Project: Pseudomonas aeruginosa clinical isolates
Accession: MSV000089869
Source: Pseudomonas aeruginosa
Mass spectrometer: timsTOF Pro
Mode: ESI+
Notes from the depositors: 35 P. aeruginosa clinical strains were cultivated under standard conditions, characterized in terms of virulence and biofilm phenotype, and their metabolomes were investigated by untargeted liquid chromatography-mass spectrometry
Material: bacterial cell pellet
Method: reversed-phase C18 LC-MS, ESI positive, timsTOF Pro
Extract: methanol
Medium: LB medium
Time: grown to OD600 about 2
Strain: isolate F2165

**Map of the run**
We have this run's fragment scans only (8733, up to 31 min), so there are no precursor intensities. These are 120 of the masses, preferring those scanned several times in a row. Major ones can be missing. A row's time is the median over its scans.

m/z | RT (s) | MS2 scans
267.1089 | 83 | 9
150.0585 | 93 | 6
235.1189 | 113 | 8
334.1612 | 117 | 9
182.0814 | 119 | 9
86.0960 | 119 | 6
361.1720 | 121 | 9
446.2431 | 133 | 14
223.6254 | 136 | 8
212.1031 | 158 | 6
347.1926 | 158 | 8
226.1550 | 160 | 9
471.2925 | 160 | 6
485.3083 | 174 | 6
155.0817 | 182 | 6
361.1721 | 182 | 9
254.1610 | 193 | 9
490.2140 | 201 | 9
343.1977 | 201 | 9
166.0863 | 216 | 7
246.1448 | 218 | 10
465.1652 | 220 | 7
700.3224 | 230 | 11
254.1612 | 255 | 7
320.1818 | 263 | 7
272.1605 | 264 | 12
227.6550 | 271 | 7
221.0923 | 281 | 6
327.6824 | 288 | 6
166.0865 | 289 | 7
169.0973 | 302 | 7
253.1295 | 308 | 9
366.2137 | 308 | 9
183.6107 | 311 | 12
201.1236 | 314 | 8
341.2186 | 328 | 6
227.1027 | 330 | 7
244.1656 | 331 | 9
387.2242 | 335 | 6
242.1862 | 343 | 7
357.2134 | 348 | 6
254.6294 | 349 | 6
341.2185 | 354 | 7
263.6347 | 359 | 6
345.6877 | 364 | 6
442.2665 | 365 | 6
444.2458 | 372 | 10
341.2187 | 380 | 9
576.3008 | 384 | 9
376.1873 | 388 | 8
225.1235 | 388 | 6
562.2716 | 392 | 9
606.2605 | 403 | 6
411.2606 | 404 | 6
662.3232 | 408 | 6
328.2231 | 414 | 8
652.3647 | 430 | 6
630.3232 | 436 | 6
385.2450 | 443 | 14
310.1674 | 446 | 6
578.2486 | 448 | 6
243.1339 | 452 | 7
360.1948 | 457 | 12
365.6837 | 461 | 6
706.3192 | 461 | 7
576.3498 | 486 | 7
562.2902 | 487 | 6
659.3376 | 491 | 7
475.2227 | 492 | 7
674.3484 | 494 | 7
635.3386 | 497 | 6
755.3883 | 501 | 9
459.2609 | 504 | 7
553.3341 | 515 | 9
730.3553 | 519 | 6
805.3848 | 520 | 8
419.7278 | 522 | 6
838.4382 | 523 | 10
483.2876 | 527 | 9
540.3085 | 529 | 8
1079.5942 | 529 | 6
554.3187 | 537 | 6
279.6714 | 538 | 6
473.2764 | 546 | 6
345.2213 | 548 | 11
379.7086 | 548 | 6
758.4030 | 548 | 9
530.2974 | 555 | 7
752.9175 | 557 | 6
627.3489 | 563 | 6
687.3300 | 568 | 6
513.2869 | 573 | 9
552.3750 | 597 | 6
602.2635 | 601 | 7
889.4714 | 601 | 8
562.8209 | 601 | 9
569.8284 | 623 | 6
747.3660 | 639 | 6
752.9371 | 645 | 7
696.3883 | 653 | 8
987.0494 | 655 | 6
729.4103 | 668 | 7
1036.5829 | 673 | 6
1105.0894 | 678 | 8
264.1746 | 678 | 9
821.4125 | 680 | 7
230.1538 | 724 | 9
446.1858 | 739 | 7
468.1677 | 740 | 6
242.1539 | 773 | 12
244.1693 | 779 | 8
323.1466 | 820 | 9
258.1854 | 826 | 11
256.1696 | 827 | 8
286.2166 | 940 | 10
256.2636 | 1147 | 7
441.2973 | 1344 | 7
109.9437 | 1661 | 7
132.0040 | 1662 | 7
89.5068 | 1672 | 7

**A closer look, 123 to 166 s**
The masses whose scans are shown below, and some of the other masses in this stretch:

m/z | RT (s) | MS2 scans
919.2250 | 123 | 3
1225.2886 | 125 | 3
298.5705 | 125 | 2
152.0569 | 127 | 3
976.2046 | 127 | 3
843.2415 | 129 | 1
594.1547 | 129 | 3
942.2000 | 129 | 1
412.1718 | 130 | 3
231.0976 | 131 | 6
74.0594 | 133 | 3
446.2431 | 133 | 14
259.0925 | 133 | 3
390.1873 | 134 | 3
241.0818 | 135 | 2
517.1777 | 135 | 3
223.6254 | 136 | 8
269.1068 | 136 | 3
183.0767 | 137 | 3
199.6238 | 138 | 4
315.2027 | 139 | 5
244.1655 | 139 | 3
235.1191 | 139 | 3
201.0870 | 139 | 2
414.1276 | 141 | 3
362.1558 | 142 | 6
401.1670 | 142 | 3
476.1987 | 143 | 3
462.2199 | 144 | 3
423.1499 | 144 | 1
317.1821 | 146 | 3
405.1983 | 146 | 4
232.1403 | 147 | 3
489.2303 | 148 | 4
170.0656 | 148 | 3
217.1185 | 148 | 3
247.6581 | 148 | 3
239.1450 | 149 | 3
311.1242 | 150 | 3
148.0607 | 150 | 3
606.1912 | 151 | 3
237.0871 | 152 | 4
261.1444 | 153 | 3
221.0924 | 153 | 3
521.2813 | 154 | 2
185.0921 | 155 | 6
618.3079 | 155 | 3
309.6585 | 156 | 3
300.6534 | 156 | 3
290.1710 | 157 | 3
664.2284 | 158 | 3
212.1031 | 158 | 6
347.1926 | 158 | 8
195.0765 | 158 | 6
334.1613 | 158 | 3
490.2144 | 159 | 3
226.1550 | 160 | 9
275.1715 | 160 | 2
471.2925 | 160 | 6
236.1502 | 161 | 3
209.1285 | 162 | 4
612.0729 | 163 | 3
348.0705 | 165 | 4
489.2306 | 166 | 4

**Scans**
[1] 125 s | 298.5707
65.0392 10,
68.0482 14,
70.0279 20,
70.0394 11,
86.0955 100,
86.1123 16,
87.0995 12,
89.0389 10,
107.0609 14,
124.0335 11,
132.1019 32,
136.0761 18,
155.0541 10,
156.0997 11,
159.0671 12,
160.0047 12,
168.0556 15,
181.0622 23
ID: Fragments with one fitting formula: 89.0389 C7H5+, 70.0394 C2H4N3+, 65.0392 C5H5+.

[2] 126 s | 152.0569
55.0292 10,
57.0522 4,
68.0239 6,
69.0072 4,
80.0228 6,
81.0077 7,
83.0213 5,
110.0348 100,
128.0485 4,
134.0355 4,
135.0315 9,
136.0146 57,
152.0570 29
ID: Ion formula C5H6N5O+; adduct and structure open. This scan alone may not settle the call. Estimated probability 0.96.
Peak assignments:
  152.0570: C5H6N5O+ (precursor)
  110.0348: C4H4N3O+ (CH2N2 lost)
  81.0077: C3HN2O+ (C2H5N3 lost)
  55.0292: C2H3N2+ (C3H3N3O lost)

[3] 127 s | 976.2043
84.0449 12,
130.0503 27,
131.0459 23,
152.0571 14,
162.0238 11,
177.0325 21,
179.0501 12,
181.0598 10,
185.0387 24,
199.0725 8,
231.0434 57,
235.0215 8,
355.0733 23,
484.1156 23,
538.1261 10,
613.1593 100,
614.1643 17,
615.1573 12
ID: Fragments with one fitting formula: 130.0503 C5H8NO3+, 84.0449 C4H6NO+.

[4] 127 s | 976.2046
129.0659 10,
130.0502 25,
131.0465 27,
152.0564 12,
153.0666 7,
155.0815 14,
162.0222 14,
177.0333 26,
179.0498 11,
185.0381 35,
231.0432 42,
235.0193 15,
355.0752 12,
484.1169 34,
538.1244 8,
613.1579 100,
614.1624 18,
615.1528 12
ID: Fragments with one fitting formula: 155.0815 C7H11N2O2+, 130.0502 C5H8NO3+, 129.0659 C5H9N2O2+.

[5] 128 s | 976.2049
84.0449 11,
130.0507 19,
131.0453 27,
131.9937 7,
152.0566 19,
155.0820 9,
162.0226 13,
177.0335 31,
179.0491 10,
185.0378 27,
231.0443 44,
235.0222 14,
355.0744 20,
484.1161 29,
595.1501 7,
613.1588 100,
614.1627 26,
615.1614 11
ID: Fragments with one fitting formula: 155.0820 C7H11N2O2+, 130.0507 C5H8NO3+, 84.0449 C4H6NO+.

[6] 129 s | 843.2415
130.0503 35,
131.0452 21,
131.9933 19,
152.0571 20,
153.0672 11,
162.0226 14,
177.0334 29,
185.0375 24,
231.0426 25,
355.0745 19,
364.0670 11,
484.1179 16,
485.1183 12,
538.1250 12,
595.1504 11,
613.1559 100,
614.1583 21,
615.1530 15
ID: Fragments with one fitting formula: 130.0503 C5H8NO3+.

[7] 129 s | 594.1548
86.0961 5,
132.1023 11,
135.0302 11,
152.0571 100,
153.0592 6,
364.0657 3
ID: Ion C19H29N7O13P+, likely [M+H]+ of C19H28N7O13P; structure open. Estimated probability 0.83. Class: Purine nucleotides.
Peak assignments:
  152.0571: C5H6N5O+
  135.0302: C5H3N4O+
  132.1023: C6H14NO2+
  86.0961: C5H12N+
Possible structures for C19H28N7O13P [M+H]+ (probability):
  CC(O)C(NC(=O)CCC(N)C(=O)OP(=O)(O)OCC1OC(n2cnc3c(=O)[nH]c(N)nc32)C(O)C1O)C(=O)O (in silico) 0.08
  CC(OP(=O)(O)OCC1OC(n2cnc3c(=O)[nH]c(N)nc32)C(O)C1O)C(N)C(=O)NC(CCC(=O)O)C(=O)O (in silico) 0.06
  other 0.86

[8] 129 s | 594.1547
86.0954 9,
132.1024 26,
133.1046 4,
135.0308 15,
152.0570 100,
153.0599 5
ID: Best ion formula, uncertain: C19H29N7O13P+. Estimated probability 0.83. Class: Purine nucleotides.
Peak assignments:
  152.0570: C5H6N5O+
  135.0308: C5H3N4O+
  132.1024: C6H14NO2+

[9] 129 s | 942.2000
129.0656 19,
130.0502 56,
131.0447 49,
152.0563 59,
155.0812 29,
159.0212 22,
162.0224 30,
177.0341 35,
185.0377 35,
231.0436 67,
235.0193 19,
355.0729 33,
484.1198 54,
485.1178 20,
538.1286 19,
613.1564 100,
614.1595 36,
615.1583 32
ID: Fragments with one fitting formula: 130.0502 C5H8NO3+, 129.0656 C5H9N2O2+.

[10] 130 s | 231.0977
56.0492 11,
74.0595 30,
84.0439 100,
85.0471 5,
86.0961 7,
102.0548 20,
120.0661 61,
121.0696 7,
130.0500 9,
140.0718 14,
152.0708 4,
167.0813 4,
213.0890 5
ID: Ion formula C9H15N2O5+; adduct and structure open. Estimated probability 1.00. Class: Carboxylic acids and derivatives.
Peak assignments:
  152.0708: C8H10NO2+ (CH5NO3 lost)
  130.0500: C5H8NO3+
  120.0661: C4H10NO3+
  102.0548: C4H8NO2+
  86.0961: C5H12N+
  84.0439: C4H6NO+
  74.0595: C3H8NO+
  56.0492: C3H6N+
Possible structures (probability):
  CC(O)C(NC(=O)C1CCC(=O)N1)C(=O)O as [M+H]+ 0.25
  Glu-Thr, CC(O)C(NC(=O)C(N)CCC(=O)O)C(=O)O as [M+H-H2O]+ 0.20
  gamma-glutamylthreonine, CC(O)C(NC(=O)CCC(N)C(=O)O)C(=O)O as [M+H-H2O]+ 0.04
  other 0.51

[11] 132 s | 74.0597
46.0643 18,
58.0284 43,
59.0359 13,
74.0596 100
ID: Ion formula C3H8NO+; adduct and structure open. Possibly formed in the source. Estimated probability 0.94.
Peak assignments:
  74.0596: C3H8NO+ (precursor)
  58.0284: C2H4NO+ (CH4 lost)
  46.0643: C2H8N+ (CO lost)

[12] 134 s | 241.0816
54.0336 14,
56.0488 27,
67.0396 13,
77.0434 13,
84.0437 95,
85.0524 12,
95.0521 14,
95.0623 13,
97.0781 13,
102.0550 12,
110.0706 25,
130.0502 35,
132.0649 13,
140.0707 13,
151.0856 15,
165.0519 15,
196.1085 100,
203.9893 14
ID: Best ion formula, uncertain: C10H13N2O5+. This scan alone may not settle the call.

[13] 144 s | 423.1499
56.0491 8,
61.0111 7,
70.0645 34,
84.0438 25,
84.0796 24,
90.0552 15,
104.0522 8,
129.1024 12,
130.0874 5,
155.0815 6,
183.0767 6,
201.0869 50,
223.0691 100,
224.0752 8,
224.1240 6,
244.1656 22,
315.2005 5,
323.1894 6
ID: Best ion formula, uncertain: C16H24N4NaO8+. Another ion of the same compound would help confirm this. Estimated probability 0.59.
Peak assignments:
  244.1656: C11H22N3O3+
  224.1240: C7H18N3O5+
  223.0691: C8H12N2NaO4+
  201.0869: C8H13N2O4+
  183.0767: C8H11N2O3+
  155.0815: C7H11N2O2+
  130.0874: C6H12NO2+
  129.1024: C6H13N2O+
  90.0552: C3H8NO2+
  84.0438: C4H6NO+
  70.0645: C4H8N+
  56.0491: C3H6N+

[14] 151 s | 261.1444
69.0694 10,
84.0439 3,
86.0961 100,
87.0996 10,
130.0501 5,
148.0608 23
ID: [M+H]+ of Leu-Glu (C11H20N2O5); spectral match. CC(C)CC(N)C(=O)NC(CCC(=O)O)C(=O)O Alternative with the same formula: Isoleucylglutamate (CCC(C)C(N)C(=O)NC(CCC(=O)O)C(=O)O). Class: Organic acids and derivatives > Carboxylic acids and derivatives.
Peak assignments:
  148.0608: C5H10NO4+
  130.0501: C5H8NO3+
  86.0961: C5H12N+
  84.0439: C4H6NO+
  69.0694: C5H9+

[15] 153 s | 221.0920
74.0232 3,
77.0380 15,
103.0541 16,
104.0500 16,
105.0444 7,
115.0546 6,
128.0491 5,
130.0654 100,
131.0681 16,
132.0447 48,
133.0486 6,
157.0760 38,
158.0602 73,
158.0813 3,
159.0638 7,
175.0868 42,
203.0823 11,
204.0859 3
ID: Ion C11H13N2O3+, likely [M+H]+ of C11H12N2O3; structure open. Estimated probability 0.99. Class: Indoles and derivatives.
Peak assignments:
  203.0823: C11H11N2O2+ (H2O lost)
  175.0868: C10H11N2O+ (CH2O2 lost)
  158.0602: C10H8NO+ (CH5NO2 lost)
  157.0760: C10H9N2+ (CH2O2 + H2O lost)
  132.0447: C8H6NO+ (C3H7NO2 lost)
  130.0654: C9H8N+ (C2H5NO3 lost)
  128.0491: C9H6N+ (C2H7NO3 lost)
  115.0546: C9H7+
  105.0444: C6H5N2+
  104.0500: C7H6N+
  103.0541: C8H7+
  77.0380: C6H5+
Possible structures for C11H12N2O3 [M+H]+ (probability):
  Oxindolylalanine, NC(CC1C(=O)Nc2ccccc21)C(=O)O 0.26
  2-amino-3-(3-hydroxyindol-3-yl)propanoic acid, NC(CC1(O)C=Nc2ccccc21)C(=O)O 0.05
  2-(3-amino-2-oxo-3,4-dihydro-1H-quinolin-4-yl)acetic acid, NC1C(=O)Nc2ccccc2C1CC(=O)O 0.04
  NC1CC2(O)C(O)c3ccccc3N2C1=O (in silico) 0.03
  other 0.62

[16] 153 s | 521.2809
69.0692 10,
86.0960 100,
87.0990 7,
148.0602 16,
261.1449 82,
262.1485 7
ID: Comes out with scan 14, and together they fit one molecule, C11H20N2O5, as [M+H]+ there and [2M+H]+ here. That would make the ion C22H41N4O10+.
Peak assignments:
  261.1449: C11H21N2O5+
  148.0602: C5H10NO4+
  86.0960: C5H12N+
  69.0692: C5H9+

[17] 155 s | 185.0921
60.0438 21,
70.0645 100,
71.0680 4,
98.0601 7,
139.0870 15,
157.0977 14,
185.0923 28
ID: Ion formula C8H13N2O3+; adduct and structure open. Estimated probability 1.00. Class: Carboxylic acids and derivatives.
Peak assignments:
  185.0923: C8H13N2O3+ (precursor)
  157.0977: C7H13N2O2+ (CO lost)
  139.0870: C7H11N2O+ (CH2O2 lost)
  98.0601: C5H8NO+ (C3H5NO2 lost)
  70.0645: C4H8N+
  60.0438: C2H6NO+
Possible structures for C8H12N2O3 [M+H]+ (probability):
  O=C1NC(CO)C(=O)N2CCCC12 0.47
  other 0.53

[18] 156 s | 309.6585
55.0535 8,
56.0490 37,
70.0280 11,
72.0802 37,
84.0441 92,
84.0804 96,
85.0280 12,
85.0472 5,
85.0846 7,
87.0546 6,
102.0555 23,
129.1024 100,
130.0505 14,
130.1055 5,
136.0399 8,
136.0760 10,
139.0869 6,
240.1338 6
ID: Fragments with one fitting formula: 102.0555 C4H8NO2+, 85.0280 C4H5O2+, 84.0804 C5H10N+, 84.0441 C4H6NO+, 72.0802 C4H10N+, 56.0490 C3H6N+. Commonly read as 84.0804 (lysine or pipecolate immonium), 84.0441 (glutamate or glutamine fragment), though other structures fit.

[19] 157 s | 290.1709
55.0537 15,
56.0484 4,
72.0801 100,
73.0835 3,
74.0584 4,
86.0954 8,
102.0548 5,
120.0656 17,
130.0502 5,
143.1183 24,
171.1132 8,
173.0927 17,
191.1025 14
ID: [M+H]+ of C12H23N3O5; a weak lead is Val-Ala-Thr, CC(NC(=O)C(N)C(C)C)C(=O)NC(C(=O)O)C(C)O or something close to it. Estimated probability 0.57.
Peak assignments:
  191.1025: C7H15N2O4+ (C5H9NO lost)
  173.0927: C7H13N2O3+
  171.1132: C8H15N2O2+
  143.1183: C7H15N2O+
  130.0502: C5H8NO3+
  120.0656: C4H10NO3+
  102.0548: C4H8NO2+
  72.0801: C4H10N+
  55.0537: C4H7+

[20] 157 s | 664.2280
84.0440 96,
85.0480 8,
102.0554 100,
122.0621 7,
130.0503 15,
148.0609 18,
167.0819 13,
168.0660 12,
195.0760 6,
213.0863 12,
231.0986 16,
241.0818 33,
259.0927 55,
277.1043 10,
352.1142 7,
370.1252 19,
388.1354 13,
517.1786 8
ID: Ion C25H38N5O16+, likely [M+H]+ of C25H37N5O16; structure open. Estimated probability 0.94.
Peak assignments:
  388.1354: C15H22N3O9+
  370.1252: C15H20N3O8+
  352.1142: C15H18N3O7+
  277.1043: C10H17N2O7+
  259.0927: C10H15N2O6+
  241.0818: C10H13N2O5+
  231.0986: C9H15N2O5+
  195.0760: C9H11N2O3+
  168.0660: C8H10NO3+
  167.0819: C8H11N2O2+
  148.0609: C5H10NO4+
  130.0503: C5H8NO3+
  102.0554: C4H8NO2+
  84.0440: C4H6NO+
Possible structures for C25H37N5O16 [M+H]+ (probability):
  NC(CCC(=O)O)C(=O)NC(CCC(=O)O)C(=O)NC(CCC(=O)O)C(=O)NC(CCC(=O)O)C(=O)NC(CCC(=O)O)C(=O)O (in silico) 0.12
  other 0.88

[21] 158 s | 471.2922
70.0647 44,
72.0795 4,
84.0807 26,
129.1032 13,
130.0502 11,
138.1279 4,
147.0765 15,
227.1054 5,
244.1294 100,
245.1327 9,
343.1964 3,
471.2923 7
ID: Ion C21H39N6O6+, likely [M+H]+ of C21H38N6O6; structure open. Estimated probability 0.99. Class: Carboxylic acids and derivatives.
Peak assignments:
  471.2923: C21H39N6O6+ (precursor)
  244.1294: C10H18N3O4+
  147.0765: C5H11N2O3+
  130.0502: C5H8NO3+
  129.1032: C6H13N2O+
  84.0807: C5H10N+
  70.0647: C4H8N+
Possible structures for C21H38N6O6 [M+H]+ (probability):
  CC(C)C(NC(=O)C(N)CCCCN)C(=O)N1CCCC1C(=O)NC(CCC(N)=O)C(=O)O (in silico) 0.20
  other 0.80

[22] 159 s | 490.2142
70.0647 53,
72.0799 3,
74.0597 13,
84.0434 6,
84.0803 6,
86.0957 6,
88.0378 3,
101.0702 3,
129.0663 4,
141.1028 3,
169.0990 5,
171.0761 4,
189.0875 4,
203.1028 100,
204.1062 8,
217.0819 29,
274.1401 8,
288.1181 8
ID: Ion C19H32N5O10+, likely [M+H]+ of C19H31N5O10; structure open. Estimated probability 0.97. Class: Polypeptides.
Peak assignments:
  288.1181: C11H18N3O6+
  274.1401: C11H20N3O5+
  217.0819: C8H13N2O5+
  203.1028: C8H15N2O4+
  171.0761: C7H11N2O3+
  86.0957: C5H12N+
  84.0803: C5H10N+
  74.0597: C3H8NO+
  70.0647: C4H8N+

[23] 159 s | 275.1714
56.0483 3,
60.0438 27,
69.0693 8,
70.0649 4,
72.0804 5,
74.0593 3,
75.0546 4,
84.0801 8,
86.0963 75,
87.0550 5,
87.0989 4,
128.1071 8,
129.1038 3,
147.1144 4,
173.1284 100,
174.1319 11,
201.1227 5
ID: Ion C11H23N4O4+, likely [M+H]+ of C11H22N4O4; structure open. Estimated probability 1.00. Class: Carboxylic acids and derivatives.
Peak assignments:
  201.1227: C9H17N2O3+ (C2H6N2O lost)
  173.1284: C8H17N2O2+
  128.1071: C7H14NO+
  87.0550: C3H7N2O+
  86.0963: C5H12N+
  84.0801: C5H10N+
  72.0804: C4H10N+
  69.0693: C5H9+
  60.0438: C2H6NO+
Possible structures for C11H22N4O4 [M+H]+ (probability):
  CCC(C)C(NC(=O)C(N)CO)C(=O)NCC(N)=O (in silico) 0.16
  CC(C)CC(NC(=O)C(N)CO)C(=O)NCC(N)=O 0.10
  other 0.74

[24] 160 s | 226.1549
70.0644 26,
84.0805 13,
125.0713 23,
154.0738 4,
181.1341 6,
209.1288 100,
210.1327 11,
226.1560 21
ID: Ion C11H20N3O2+, likely [M+H]+ of C11H19N3O2; structure open. Estimated probability 0.82. Class: Carboxylic acids and derivatives.
Peak assignments:
  226.1560: C11H20N3O2+ (precursor)
  209.1288: C11H17N2O2+ (NH3 lost)
  181.1341: C10H17N2O+ (CH3NO lost)
  125.0713: C6H9N2O+
  84.0805: C5H10N+
  70.0644: C4H8N+

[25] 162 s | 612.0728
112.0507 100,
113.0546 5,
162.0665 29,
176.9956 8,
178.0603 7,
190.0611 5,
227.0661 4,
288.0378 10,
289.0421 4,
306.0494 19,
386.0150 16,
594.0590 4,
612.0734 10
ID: Ion C18H24N5O15P2+, likely [M+H]+ of C18H23N5O15P2; structure open. Estimated probability 0.95. Class: Pyrimidine nucleotides.
Peak assignments:
  612.0734: C18H24N5O15P2+ (precursor)
  178.0603: C8H8N3O2+
  162.0665: C8H8N3O+
  112.0507: C4H6N3O+
Possible structures for C18H23N5O15P2 [M+H]+ (probability):
  Nc1ccn(C2OC3COP(=O)(O)OC4C(COP(=O)(O)OC3C2O)OC(n2ccc(=O)[nH]c2=O)C4O)c(=O)n1 0.11
  Nc1ccn(C2OC(COP(=O)(O)OC3C(CO)OC(n4ccc(=O)[nH]c4=O)C3O)C3OP(=O)(O)OC32)c(=O)n1 (in silico) 0.06
  other 0.83

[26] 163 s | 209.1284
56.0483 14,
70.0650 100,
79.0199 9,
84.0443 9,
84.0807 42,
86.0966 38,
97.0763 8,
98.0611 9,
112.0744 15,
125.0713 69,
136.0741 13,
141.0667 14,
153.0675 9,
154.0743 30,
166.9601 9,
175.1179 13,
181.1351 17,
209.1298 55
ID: Elutes with scan 24, and together they fit one molecule, C11H19N3O2, as [M+H]+ there and [M+H-NH3]+ here. So this ion is probably C11H17N2O2+.
Peak assignments:
  209.1298: C11H17N2O2+ (precursor)
  154.0743: C7H10N2O2+•
  141.0667: C6H9N2O2+ (C5H8 lost)
  125.0713: C6H9N2O+ (C5H8O lost)
  98.0611: C5H8NO+
  97.0763: C5H9N2+
  86.0966: C5H12N+
  84.0807: C5H10N+
  84.0443: C4H6NO+
  70.0650: C4H8N+

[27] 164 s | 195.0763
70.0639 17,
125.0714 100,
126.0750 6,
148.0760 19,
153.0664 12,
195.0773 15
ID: Ion formula C9H11N2O3+; adduct and structure open. Estimated probability 0.99.
Peak assignments:
  195.0773: C9H11N2O3+ (precursor)
  153.0664: C7H9N2O2+ (C2H2O lost)
  125.0714: C6H9N2O+ (C3H2O2 lost)

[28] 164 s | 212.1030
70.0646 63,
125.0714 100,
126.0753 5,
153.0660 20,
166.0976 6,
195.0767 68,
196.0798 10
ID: Ion C9H14N3O3+, likely [M+H]+ of C9H13N3O3; structure open. Estimated probability 0.97. Class: Carboxylic acids and derivatives.
Peak assignments:
  195.0767: C9H11N2O3+ (NH3 lost)
  166.0976: C8H12N3O+ (CH2O2 lost)
  153.0660: C7H9N2O2+ (C2H5NO lost)
  125.0714: C6H9N2O+ (C3H5NO2 lost)
  70.0646: C4H8N+
Possible structures for C9H13N3O3 [M+H]+ (probability):
  NC(=O)CC1NC(=O)C2CCCN2C1=O (in silico) 0.12
  other 0.88

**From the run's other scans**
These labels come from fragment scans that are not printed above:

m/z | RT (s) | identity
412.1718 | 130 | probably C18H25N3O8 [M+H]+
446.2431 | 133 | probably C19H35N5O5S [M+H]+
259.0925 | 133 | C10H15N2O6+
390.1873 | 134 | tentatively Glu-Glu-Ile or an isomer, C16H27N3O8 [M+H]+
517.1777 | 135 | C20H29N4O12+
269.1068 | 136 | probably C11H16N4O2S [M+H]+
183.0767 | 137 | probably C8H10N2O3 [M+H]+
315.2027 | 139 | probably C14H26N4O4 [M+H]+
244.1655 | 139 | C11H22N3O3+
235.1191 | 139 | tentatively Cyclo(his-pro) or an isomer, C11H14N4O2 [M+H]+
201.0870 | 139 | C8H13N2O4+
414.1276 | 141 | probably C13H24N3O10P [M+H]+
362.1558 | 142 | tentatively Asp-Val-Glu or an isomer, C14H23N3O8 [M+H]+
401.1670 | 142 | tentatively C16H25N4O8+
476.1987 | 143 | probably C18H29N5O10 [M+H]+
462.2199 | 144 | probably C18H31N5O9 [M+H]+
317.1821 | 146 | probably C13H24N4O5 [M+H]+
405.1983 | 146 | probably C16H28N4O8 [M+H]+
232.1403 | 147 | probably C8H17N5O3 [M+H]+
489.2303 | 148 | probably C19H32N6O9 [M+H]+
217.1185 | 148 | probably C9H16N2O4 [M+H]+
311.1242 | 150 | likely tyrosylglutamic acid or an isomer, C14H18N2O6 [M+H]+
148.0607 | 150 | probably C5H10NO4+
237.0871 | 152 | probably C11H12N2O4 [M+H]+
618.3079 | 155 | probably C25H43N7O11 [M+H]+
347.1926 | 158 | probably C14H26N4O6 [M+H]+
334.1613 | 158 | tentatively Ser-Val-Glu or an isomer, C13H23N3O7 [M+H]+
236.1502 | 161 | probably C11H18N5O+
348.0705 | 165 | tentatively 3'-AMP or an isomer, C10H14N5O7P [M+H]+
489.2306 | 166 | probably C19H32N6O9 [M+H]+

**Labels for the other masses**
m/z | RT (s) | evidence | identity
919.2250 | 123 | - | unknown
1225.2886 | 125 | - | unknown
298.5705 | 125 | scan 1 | unknown
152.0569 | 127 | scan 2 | probably C5H6N5O+
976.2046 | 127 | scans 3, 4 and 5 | unknown
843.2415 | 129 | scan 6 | unknown
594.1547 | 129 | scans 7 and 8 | probably C19H28N7O13P [M+H]+
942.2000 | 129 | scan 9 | unknown
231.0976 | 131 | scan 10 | C9H15N2O5+
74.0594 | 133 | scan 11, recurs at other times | probably C3H8NO+ (perhaps background, or a peak's tail)
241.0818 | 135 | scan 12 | tentatively C10H13N2O5+
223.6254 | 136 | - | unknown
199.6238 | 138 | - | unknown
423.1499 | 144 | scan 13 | tentatively C16H24N4NaO8+
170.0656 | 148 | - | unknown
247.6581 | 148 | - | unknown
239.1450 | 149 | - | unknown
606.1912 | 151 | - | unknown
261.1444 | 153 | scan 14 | putatively Leu-Glu or an isomer, C11H20N2O5 [M+H]+
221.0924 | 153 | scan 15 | probably C11H12N2O3 [M+H]+
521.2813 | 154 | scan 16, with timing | probably [2M+H]+ of the molecule that gives 261.1444 (putatively Leu-Glu or an isomer)
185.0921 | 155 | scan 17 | C8H13N2O3+
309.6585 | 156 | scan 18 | unknown
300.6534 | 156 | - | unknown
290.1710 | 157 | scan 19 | tentatively Val-Ala-Thr or an isomer, C12H23N3O5 [M+H]+
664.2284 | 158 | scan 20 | probably C25H37N5O16 [M+H]+
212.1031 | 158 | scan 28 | probably C9H13N3O3 [M+H]+
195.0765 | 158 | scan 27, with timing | probably [M+H-NH3]+ of the molecule that gives 212.1031 (C9H13N3O3)
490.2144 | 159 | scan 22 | probably C19H31N5O10 [M+H]+
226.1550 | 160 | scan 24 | probably C11H19N3O2 [M+H]+
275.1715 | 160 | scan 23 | probably C11H22N4O4 [M+H]+
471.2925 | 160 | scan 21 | probably C21H38N6O6 [M+H]+
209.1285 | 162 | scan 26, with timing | probably [M+H-NH3]+ of the molecule that gives 226.1550 (C11H19N3O2)
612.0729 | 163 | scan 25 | probably C18H23N5O15P2 [M+H]+

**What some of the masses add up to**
- At 153 s, 2 masses probably come from one molecule, putatively Leu-Glu or an isomer (C11H20N2O5): 261.1444 [M+H]+ and 521.2813 [2M+H]+.
- At 158 s, 2 masses probably come from one molecule, C9H13N3O3: 212.1031 [M+H]+ and 195.0765 [M+H-NH3]+.
- At 160 s, 2 masses probably come from one molecule, C11H19N3O2: 226.1550 [M+H]+ and 209.1285 [M+H-NH3]+.